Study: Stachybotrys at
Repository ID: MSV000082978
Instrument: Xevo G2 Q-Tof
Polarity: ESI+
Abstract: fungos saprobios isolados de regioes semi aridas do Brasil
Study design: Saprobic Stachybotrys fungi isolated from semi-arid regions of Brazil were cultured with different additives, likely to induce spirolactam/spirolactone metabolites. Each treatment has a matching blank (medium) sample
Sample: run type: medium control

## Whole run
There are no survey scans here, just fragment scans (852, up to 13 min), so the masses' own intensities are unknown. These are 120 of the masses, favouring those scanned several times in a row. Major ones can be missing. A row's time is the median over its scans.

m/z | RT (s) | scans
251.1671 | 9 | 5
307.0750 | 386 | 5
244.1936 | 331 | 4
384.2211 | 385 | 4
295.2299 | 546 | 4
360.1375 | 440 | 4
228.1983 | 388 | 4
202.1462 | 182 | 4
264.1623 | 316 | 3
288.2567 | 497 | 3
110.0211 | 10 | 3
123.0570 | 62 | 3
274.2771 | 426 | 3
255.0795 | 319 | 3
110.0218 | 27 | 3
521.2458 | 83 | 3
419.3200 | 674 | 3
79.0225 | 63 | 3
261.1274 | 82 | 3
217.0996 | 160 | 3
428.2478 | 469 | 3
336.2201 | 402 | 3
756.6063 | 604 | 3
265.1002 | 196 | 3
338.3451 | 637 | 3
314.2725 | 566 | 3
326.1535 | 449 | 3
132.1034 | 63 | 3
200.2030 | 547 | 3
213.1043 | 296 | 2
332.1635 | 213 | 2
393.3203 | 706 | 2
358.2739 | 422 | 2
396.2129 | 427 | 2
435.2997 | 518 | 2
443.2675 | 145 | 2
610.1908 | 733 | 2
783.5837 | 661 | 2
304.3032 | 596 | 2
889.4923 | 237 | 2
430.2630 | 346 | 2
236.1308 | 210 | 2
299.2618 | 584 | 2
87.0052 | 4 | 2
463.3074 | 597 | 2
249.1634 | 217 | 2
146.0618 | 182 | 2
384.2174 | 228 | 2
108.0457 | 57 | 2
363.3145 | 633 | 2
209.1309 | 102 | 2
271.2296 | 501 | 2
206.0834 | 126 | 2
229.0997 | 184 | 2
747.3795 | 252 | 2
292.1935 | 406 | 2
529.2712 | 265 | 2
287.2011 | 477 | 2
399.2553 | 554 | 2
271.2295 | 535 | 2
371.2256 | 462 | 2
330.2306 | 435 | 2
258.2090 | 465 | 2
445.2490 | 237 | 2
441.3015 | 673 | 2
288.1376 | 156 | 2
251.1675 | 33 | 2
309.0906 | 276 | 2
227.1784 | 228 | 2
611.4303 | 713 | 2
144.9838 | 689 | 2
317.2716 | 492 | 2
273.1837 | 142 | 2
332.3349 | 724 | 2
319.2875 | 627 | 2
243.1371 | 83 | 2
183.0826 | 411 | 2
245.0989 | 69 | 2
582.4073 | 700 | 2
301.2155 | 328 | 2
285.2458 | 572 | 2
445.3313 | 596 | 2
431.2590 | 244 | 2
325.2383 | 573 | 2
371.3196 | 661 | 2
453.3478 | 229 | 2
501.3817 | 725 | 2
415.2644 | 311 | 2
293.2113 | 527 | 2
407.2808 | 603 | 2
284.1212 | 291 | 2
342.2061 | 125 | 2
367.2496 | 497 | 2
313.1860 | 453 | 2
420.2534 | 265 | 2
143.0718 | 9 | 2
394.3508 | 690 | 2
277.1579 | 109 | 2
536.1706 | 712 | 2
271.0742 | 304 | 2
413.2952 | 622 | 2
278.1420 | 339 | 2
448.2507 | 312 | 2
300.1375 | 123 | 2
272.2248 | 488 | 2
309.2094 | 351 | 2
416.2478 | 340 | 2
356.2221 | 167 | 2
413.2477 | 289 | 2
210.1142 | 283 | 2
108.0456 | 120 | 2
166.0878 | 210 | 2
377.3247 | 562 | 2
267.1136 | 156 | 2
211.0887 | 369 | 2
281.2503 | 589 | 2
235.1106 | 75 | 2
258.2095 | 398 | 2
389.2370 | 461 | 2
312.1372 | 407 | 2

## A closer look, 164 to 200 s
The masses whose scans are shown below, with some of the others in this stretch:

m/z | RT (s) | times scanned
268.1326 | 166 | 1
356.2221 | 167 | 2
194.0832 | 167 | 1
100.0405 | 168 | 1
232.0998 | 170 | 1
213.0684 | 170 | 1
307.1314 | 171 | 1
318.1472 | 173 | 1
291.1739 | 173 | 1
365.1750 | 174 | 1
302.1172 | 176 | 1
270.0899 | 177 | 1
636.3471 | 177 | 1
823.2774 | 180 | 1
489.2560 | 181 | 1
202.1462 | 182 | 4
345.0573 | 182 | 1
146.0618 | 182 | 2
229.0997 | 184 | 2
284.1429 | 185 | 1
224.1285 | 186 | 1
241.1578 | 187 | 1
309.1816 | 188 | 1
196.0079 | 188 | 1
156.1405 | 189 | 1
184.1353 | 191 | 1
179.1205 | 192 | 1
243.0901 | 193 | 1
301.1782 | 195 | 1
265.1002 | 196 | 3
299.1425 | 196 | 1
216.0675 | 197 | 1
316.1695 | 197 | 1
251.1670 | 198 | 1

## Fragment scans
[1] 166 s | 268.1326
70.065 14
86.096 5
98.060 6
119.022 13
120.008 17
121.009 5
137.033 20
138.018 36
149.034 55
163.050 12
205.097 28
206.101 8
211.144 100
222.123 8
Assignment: By mass alone: 98.060 C5H8NO+, 86.096 C5H12N+, 70.065 C4H8N+. No formula scored well. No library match.

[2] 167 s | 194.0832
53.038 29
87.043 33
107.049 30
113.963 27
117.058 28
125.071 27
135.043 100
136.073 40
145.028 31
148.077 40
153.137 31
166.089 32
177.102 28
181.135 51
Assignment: C10H12NO3+; most likely C10H11NO3 as [M+H]+. No structure assigned.

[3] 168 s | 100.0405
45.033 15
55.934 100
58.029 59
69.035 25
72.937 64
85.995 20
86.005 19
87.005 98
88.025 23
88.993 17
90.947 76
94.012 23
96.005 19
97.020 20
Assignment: Best ion formula, uncertain: C4H6NO2+. This spectrum alone may not be enough to confirm it. Some main peaks are unassigned, so the spectrum may be mixed.

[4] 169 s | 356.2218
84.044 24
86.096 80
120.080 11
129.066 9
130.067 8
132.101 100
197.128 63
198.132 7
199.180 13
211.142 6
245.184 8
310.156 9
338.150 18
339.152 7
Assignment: Ion formula C17H30N3O5+; adduct and structure open. Confidence 1.00.
Peak formulas, by exact mass: 245.184: C12H25N2O3+ loss of C5H5NO2 | 199.180: C11H23N2O+ loss of C6H7NO4 | 197.128: C10H17N2O2+ loss of C7H13NO3 | 132.101: C6H14NO2+ | 129.066: C5H9N2O2+ | 120.080: C8H10N+ | 86.096: C5H12N+ | 84.044: C4H6NO+

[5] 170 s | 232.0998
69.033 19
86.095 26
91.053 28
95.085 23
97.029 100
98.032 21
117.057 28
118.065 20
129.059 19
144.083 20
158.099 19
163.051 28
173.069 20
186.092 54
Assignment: Best ion formula, uncertain: C13H14NO3+.

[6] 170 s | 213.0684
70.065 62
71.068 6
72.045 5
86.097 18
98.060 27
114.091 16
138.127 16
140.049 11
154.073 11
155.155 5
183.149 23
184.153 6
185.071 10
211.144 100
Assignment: By mass alone: 86.097 C5H12N+, 70.065 C4H8N+. Often a marker: 86.097 (leucine or isoleucine immonium), 70.065 (proline immonium); isomers are possible. No formula scored well. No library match.

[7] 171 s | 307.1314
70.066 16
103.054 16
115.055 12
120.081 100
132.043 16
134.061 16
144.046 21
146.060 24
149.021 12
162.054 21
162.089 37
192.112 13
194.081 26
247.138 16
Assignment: By mass alone: 120.081 C8H10N+, 115.055 C9H7+, 103.054 C8H7+, 70.066 C4H8N+. Often a marker: 120.081 (phenylalanine immonium), 70.066 (proline immonium); isomers are possible. No formula scored well. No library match.

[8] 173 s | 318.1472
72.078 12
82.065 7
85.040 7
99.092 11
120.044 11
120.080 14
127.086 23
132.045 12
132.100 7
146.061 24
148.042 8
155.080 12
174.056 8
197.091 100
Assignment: Ranked ion formulas (unconfirmed): C16H20N3O4+ 0.83. If right, neutral C16H19N3O4, [M+H]+. Assuming C16H20N3O4+: fragment formulas: 197.091 C9H13N2O3+, 174.056 C10H8NO2+, 155.080 C7H11N2O2+, 146.061 C9H8NO+, 132.045 C8H6NO+, 127.086 C6H11N2O+, 120.080 C8H10N+, 120.044 C7H6NO+, 99.092 C5H11N2+, 85.040 C3H5N2O+, 82.065 C5H8N+. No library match.

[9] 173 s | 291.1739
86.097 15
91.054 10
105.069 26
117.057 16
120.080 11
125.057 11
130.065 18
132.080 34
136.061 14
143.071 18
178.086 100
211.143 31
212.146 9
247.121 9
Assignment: Best ion formula, uncertain: C16H23N2O3+. Confidence 0.51.
Peak formulas, by exact mass: 211.143: C11H19N2O2+ loss of C5H4O | 178.086: C10H12NO2+ loss of C6H11NO | 143.071: C7H11O3+ loss of C9H12N2 | 132.080: C9H10N+ loss of C7H13NO3 | 130.065: C9H8N+ loss of C7H15NO3 | 120.080: C8H10N+ loss of C8H13NO3 | 117.057: C8H7N+• | 105.069: C8H9+ loss of C8H14N2O3 | 91.054: C7H7+ | 86.097: C5H12N+

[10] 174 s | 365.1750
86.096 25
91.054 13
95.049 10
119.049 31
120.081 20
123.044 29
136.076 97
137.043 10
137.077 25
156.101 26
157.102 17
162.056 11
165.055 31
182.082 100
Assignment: C18H25N2O6+; most likely C18H24N2O6 as [M+H]+. No structure assigned. Confidence 0.81. Class: Carboxylic acids and derivatives.
Peak formulas, by exact mass: 182.082: C9H12NO3+ loss of C9H13NO3 | 165.055: C9H9O3+ | 157.102: C12H13+ | 156.101: C8H14NO2+ | 137.043: C4H9O5+ | 136.076: C8H10NO+ | 123.044: C7H7O2+ | 120.081: C8H10N+ | 119.049: C8H7O+ | 95.049: C6H7O+ | 91.054: C7H7+ | 86.096: C5H12N+

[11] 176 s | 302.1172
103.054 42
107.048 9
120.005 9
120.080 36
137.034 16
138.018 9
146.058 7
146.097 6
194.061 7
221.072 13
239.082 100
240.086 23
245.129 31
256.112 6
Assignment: Ranked ion formulas (unconfirmed): C15H16N3O4+ 0.58. If right, neutral C15H15N3O4, [M+H]+. Assuming C15H16N3O4+: peaks explained: 239.082 C14H11N2O2+, 221.072 C14H9N2O+, 194.061 C13H8NO+, 146.097 C10H12N+, 138.018 C6H4NO3+, 137.034 C6H5N2O2+, 120.080 C8H10N+, 107.048 C7H7O+, 103.054 C8H7+. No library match.

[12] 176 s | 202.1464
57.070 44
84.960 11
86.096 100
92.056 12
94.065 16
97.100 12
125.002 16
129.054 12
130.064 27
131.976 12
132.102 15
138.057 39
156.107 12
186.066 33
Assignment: C10H20NO3+; most likely C10H19NO3 as [M+H]+. No structure assigned. Confidence 0.80.
Peak formulas, by exact mass: 132.102: C6H14NO2+ loss of C4H6O | 129.054: C6H9O3+ loss of C4H11N | 97.100: C7H13+ loss of C3H7NO3 | 94.065: C6H8N+ | 86.096: C5H12N+ loss of C5H8O3 | 57.070: C4H9+ loss of C6H11NO3

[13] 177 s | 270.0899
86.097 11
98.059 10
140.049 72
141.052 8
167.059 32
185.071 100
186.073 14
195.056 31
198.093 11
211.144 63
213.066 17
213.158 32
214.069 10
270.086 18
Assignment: Best ion formula, uncertain: C14H12N3O3+. Confidence 0.59.
Peak formulas, by exact mass: 270.086: precursor | 213.066: C12H9N2O2+ loss of C2H3NO | 195.056: C12H7N2O+ loss of C2H5NO2 | 185.071: C11H9N2O+ loss of C3H3NO2 | 167.059: C11H7N2+ loss of C3H5NO3 | 140.049: C10H6N+ loss of C4H6N2O3

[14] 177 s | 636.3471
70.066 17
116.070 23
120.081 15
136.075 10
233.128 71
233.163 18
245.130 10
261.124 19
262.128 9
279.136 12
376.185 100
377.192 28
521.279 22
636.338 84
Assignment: C34H46N5O7+; most likely C34H45N5O7 as [M+H]+. No structure assigned. Confidence 0.94.
Peak formulas, by exact mass: 636.338: precursor | 376.185: C19H26N3O5+ | 261.124: C14H17N2O3+ | 233.128: C13H17N2O2+ | 136.075: C8H10NO+ | 120.081: C8H10N+ | 116.070: C5H10NO2+ | 70.066: C4H8N+

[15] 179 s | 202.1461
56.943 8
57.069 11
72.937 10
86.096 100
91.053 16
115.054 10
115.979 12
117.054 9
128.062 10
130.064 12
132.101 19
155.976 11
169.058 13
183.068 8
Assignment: C10H20NO3+; most likely C10H19NO3 as [M+H]+. No structure assigned. Confidence 0.80. Class: Carboxylic acids and derivatives.
Peak formulas, by exact mass: 132.101: C6H14NO2+ loss of C4H6O | 117.054: C5H9O3+ loss of C5H11N | 91.053: C7H7+ | 86.096: C5H12N+ loss of C5H8O3
Chance of each structure for C10H19NO3 [M+H]+: 3-methyl-2-(2-methylpropanoylamino)pentanoic acid, CCC(C)C(NC(=O)C(C)C)C(=O)O (9%) | C4:0 N-Acyl Leucine, CCCC(=O)NC(CC(C)C)C(=O)O (7%) | other (84%)

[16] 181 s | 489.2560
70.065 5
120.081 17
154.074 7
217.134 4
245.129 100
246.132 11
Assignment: Ion formula C28H33N4O4+; adduct and structure open. Confidence 1.00.
Peak formulas, by exact mass: 245.129: C14H17N2O2+ | 120.081: C8H10N+ | 70.065: C4H8N+

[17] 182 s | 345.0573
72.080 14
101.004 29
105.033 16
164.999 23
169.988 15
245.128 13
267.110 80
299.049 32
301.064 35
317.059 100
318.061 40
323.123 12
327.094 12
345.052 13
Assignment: Neutral losses: CO to 317.059, CO2 to 301.064, CH2O2 to 299.049. By mass alone: 72.080 C4H10N+. No formula scored well. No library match.

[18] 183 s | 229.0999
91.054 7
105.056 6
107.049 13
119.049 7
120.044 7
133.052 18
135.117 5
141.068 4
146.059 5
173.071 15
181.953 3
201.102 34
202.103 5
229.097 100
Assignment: Best ion formula, uncertain: C13H13N2O2+. Confidence 0.59.
Peak formulas, by exact mass: 229.097: precursor | 201.102: C12H13N2O+ loss of CO | 173.071: C10H9N2O+ loss of C3H4O | 146.059: C9H8NO+ loss of C4H5NO | 133.052: C8H7NO+• | 120.044: C7H6NO+ loss of C6H7NO | 119.049: C8H7O+ loss of C5H6N2O | 107.049: C7H7O+ loss of C6H6N2O | 105.056: C7H7N+• | 91.054: C7H7+ loss of C6H6N2O2

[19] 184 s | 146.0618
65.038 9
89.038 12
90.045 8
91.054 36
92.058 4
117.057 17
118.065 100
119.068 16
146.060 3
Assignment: Ion formula C9H8NO+; adduct and structure open. Confidence 1.00.
Peak formulas, by exact mass: 146.060: precursor | 118.065: C8H8N+ loss of CO | 117.057: C8H7N+• | 91.054: C7H7+ loss of C2HNO | 89.038: C7H5+ loss of C2H3NO | 65.038: C5H5+ loss of C4H3NO

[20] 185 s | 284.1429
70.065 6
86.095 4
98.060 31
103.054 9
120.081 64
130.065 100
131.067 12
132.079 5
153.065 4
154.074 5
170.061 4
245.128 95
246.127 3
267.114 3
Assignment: Likely cyclo(L-Trp-L-Pro), O=C1NC(Cc2c[nH]c3ccccc23)C(=O)N2CCCC12 or a close isomer (C16H17N3O2, [M+H]+). Confidence 0.79. Class: Carboxylic acids and derivatives.
Peak formulas, by exact mass: 245.128: C14H17N2O2+ loss of C2HN | 170.061: C11H8NO+ loss of C5H10N2O | 153.065: C7H9N2O2+ loss of C9H9N | 132.079: C9H10N+ loss of C7H8N2O2 | 130.065: C9H8N+ loss of C7H10N2O2 | 120.081: C8H10N+ loss of C8H8N2O2 | 103.054: C8H7+ loss of C8H11N3O2 | 98.060: C5H8NO+ loss of C11H10N2O | 70.065: C4H8N+

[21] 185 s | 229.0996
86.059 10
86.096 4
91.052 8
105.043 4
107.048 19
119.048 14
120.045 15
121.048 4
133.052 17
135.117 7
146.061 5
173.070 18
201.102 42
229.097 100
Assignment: C13H13N2O2+; most likely C13H12N2O2 as [M+H]+. No structure assigned. Confidence 0.82.
Peak formulas, by exact mass: 229.097: precursor | 201.102: C12H13N2O+ loss of CO | 173.070: C10H9N2O+ loss of C3H4O | 133.052: C8H7NO+• | 120.045: C7H6NO+ loss of C6H7NO | 119.048: C8H7O+ loss of C5H6N2O | 107.048: C7H7O+ loss of C6H6N2O | 86.059: C4H8NO+ loss of C9H5NO

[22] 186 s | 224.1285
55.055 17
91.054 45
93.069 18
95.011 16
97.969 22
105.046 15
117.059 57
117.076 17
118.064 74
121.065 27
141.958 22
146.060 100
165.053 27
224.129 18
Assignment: Elutes with scan 12, and the two masses fit one molecule, C10H19NO3, as [M+H]+ there and [M+Na]+ here. Without that clue: Best ion formula, uncertain: C12H18NO3+. A better scan would help confirm this. Confidence 0.76.
Peak formulas, by exact mass: 224.129: precursor | 165.053: C9H9O3+ loss of C3H9N | 146.060: C9H8NO+ | 121.065: C8H9O+ loss of C4H9NO2 | 118.064: C8H8N+ loss of C4H10O3 | 93.069: C7H9+ loss of C5H9NO3 | 91.054: C7H7+ loss of C5H11NO3 | 55.055: C4H7+ loss of C8H11NO3

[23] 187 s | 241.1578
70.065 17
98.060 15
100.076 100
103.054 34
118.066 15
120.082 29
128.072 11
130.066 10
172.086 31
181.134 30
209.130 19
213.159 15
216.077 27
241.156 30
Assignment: Best ion formula, uncertain: C12H21N2O3+. A better scan would help confirm this. Confidence 0.87.
Peak formulas, by exact mass: 241.156: precursor | 213.159: C11H21N2O2+ loss of CO | 181.134: C10H17N2O+ loss of C2H4O2 | 130.066: C9H8N+ | 118.066: C8H8N+ | 103.054: C8H7+ | 100.076: C5H10NO+ loss of C7H11NO2 | 98.060: C5H8NO+ loss of C7H13NO2 | 70.065: C4H8N+ loss of C8H13NO3

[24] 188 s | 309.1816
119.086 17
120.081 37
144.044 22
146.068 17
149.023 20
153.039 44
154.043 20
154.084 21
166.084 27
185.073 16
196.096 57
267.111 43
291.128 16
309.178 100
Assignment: By mass alone: 120.081 C8H10N+, 119.086 C9H11+. Often a marker: 120.081 (phenylalanine immonium); isomers are possible. No formula scored well. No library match.

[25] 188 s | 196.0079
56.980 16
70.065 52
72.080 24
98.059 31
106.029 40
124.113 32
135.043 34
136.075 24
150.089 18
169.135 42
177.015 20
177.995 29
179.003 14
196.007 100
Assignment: Best ion formula, uncertain: C8H6NO3S+. Some main peaks are unassigned, so the spectrum may be mixed.

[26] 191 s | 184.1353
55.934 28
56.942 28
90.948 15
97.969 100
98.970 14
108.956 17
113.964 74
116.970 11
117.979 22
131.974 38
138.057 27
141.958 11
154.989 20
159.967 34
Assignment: Best ion formula, uncertain: C10H18NO2+. Some main peaks are unassigned, so the spectrum may be mixed.

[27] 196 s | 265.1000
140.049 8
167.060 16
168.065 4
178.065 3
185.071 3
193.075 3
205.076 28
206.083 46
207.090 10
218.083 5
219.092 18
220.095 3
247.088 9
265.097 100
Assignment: Likely Perlolyrine, OCc1ccc(-c2nccc3c2[nH]c2ccccc23)o1 (C16H12N2O2, [M+H]+). Confidence 0.76.
Peak formulas, by exact mass: 265.097: precursor | 247.088: C16H11N2O+ loss of H2O | 219.092: C15H11N2+ loss of CH2O2 | 218.083: C15H10N2+• | 207.090: C14H11N2+ loss of C2H2O2 | 206.083: C14H10N2+• | 205.076: C14H9N2+ loss of C2H4O2 | 193.075: C13H9N2+ loss of C3H4O2 | 185.071: C11H9N2O+ loss of C5H4O | 178.065: C13H8N+ loss of C3H5NO2 | 167.060: C11H7N2+ (*c1nccc2c1[nH]c1ccccc12) | 140.049: C10H6N+ loss of C6H7NO2
Chance of each structure for C16H12N2O2 [M+H]+: Perlolyrine, OCc1ccc(-c2nccc3c2[nH]c2ccccc23)o1 (76%) | [2-(9H-pyrido[3,4-b]indol-1-yl)furan-3-yl]methanol, OCc1ccoc1-c1nccc2c1[nH]c1ccccc12 (3%) | other (21%)

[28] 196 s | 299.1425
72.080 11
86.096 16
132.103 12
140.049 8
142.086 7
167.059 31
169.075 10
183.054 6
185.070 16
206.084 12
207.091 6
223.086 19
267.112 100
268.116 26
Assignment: Best ion formula, uncertain: C17H19N2O3+. Another ion of the same compound would help confirm this. Confidence 0.76.
Peak formulas, by exact mass: 267.112: C16H15N2O2+ loss of CH4O | 223.086: C14H11N2O+ loss of C3H8O2 | 207.091: C14H11N2+ loss of C3H8O3 | 206.084: C14H10N2+• | 185.070: C11H9N2O+ loss of C6H10O2 | 183.054: C11H7N2O+ loss of C6H12O2 | 169.075: C11H9N2+ loss of C6H10O3 | 167.059: C11H7N2+ loss of C6H12O3 | 142.086: C7H12NO2+ loss of C10H7NO | 140.049: C10H6N+ loss of C7H13NO3 | 86.096: C5H12N+ | 72.080: C4H10N+

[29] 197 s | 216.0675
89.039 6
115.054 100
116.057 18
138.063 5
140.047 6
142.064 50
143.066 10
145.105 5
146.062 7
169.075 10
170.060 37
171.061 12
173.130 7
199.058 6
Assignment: C12H10NO3+; most likely C12H9NO3 as [M+H]+. No structure assigned. Confidence 0.85.
Peak formulas, by exact mass: 170.060: C11H8NO+ loss of CH2O2 | 142.064: C10H8N+ loss of C2H2O3 | 115.054: C9H7+ loss of C3H3NO3 | 89.039: C7H5+ loss of C5H5NO3

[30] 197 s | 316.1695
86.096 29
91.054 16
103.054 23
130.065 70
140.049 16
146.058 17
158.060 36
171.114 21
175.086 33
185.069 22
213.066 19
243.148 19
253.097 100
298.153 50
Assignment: [M+H]+ of C17H21N3O3; a weak lead is CC(C)CC1NC(=O)C2CC3(O)c4ccccc4NC3N2C1=O or something close to it. Confidence 0.52.
Peak formulas, by exact mass: 298.153: C17H20N3O2+ loss of H2O | 253.097: C15H13N2O2+ | 243.148: C15H19N2O+ loss of C2H3NO2 | 213.066: C12H9N2O2+ loss of C5H13NO | 175.086: C10H11N2O+ loss of C7H11NO2 | 158.060: C10H8NO+ loss of C7H14N2O2 | 140.049: C10H6N+ loss of C7H16N2O3 | 130.065: C9H8N+ loss of C8H14N2O3 | 103.054: C8H7+ | 91.054: C7H7+ | 86.096: C5H12N+

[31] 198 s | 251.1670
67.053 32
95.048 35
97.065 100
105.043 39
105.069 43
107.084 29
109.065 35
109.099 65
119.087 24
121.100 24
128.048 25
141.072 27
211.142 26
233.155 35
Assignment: Neutral losses: H2O to 233.155. No formula scored well. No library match.

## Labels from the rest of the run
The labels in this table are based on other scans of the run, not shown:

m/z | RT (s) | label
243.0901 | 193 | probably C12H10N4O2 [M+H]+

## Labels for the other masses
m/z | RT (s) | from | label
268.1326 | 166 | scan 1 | unassigned
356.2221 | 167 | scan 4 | C17H30N3O5+
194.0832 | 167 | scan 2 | probably C10H11NO3 [M+H]+
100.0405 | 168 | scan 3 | tentatively C4H6NO2+ (the spectrum may be mixed)
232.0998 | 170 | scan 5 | tentatively C13H14NO3+
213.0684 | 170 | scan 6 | unassigned
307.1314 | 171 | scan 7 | unassigned
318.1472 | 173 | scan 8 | unassigned
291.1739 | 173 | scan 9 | tentatively C16H23N2O3+
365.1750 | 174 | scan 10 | probably C18H24N2O6 [M+H]+
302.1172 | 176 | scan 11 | unassigned
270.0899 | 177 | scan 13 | tentatively C14H12N3O3+
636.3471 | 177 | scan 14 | probably C34H45N5O7 [M+H]+
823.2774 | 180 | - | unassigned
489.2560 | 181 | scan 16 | C28H33N4O4+
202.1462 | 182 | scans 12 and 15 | probably C10H19NO3 [M+H]+
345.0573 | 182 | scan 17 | unassigned
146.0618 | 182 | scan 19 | C9H8NO+
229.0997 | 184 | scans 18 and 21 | probably C13H12N2O2 [M+H]+
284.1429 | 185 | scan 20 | likely cyclo(L-Trp-L-Pro) or an isomer, C16H17N3O2 [M+H]+
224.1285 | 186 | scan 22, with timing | tentatively C12H18NO3+, though it may just be [M+Na]+ of the molecule that gives 202.1462 (C10H19NO3)
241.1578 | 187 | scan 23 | tentatively C12H21N2O3+
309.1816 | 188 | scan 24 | unassigned
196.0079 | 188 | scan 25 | tentatively C8H6NO3S+ (the spectrum may be mixed)
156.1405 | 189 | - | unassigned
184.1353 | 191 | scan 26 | tentatively C10H18NO2+ (the spectrum may be mixed)
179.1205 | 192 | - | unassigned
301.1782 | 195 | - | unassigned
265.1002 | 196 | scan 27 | likely Perlolyrine, C16H12N2O2 [M+H]+
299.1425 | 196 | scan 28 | tentatively C17H19N2O3+
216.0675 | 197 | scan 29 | probably C12H9NO3 [M+H]+
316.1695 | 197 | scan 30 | tentatively CC(C)CC1NC(=O)C2CC3(O)c4ccccc4NC3N2C1=O or an isomer, C17H21N3O3 [M+H]+
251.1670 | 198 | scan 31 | unassigned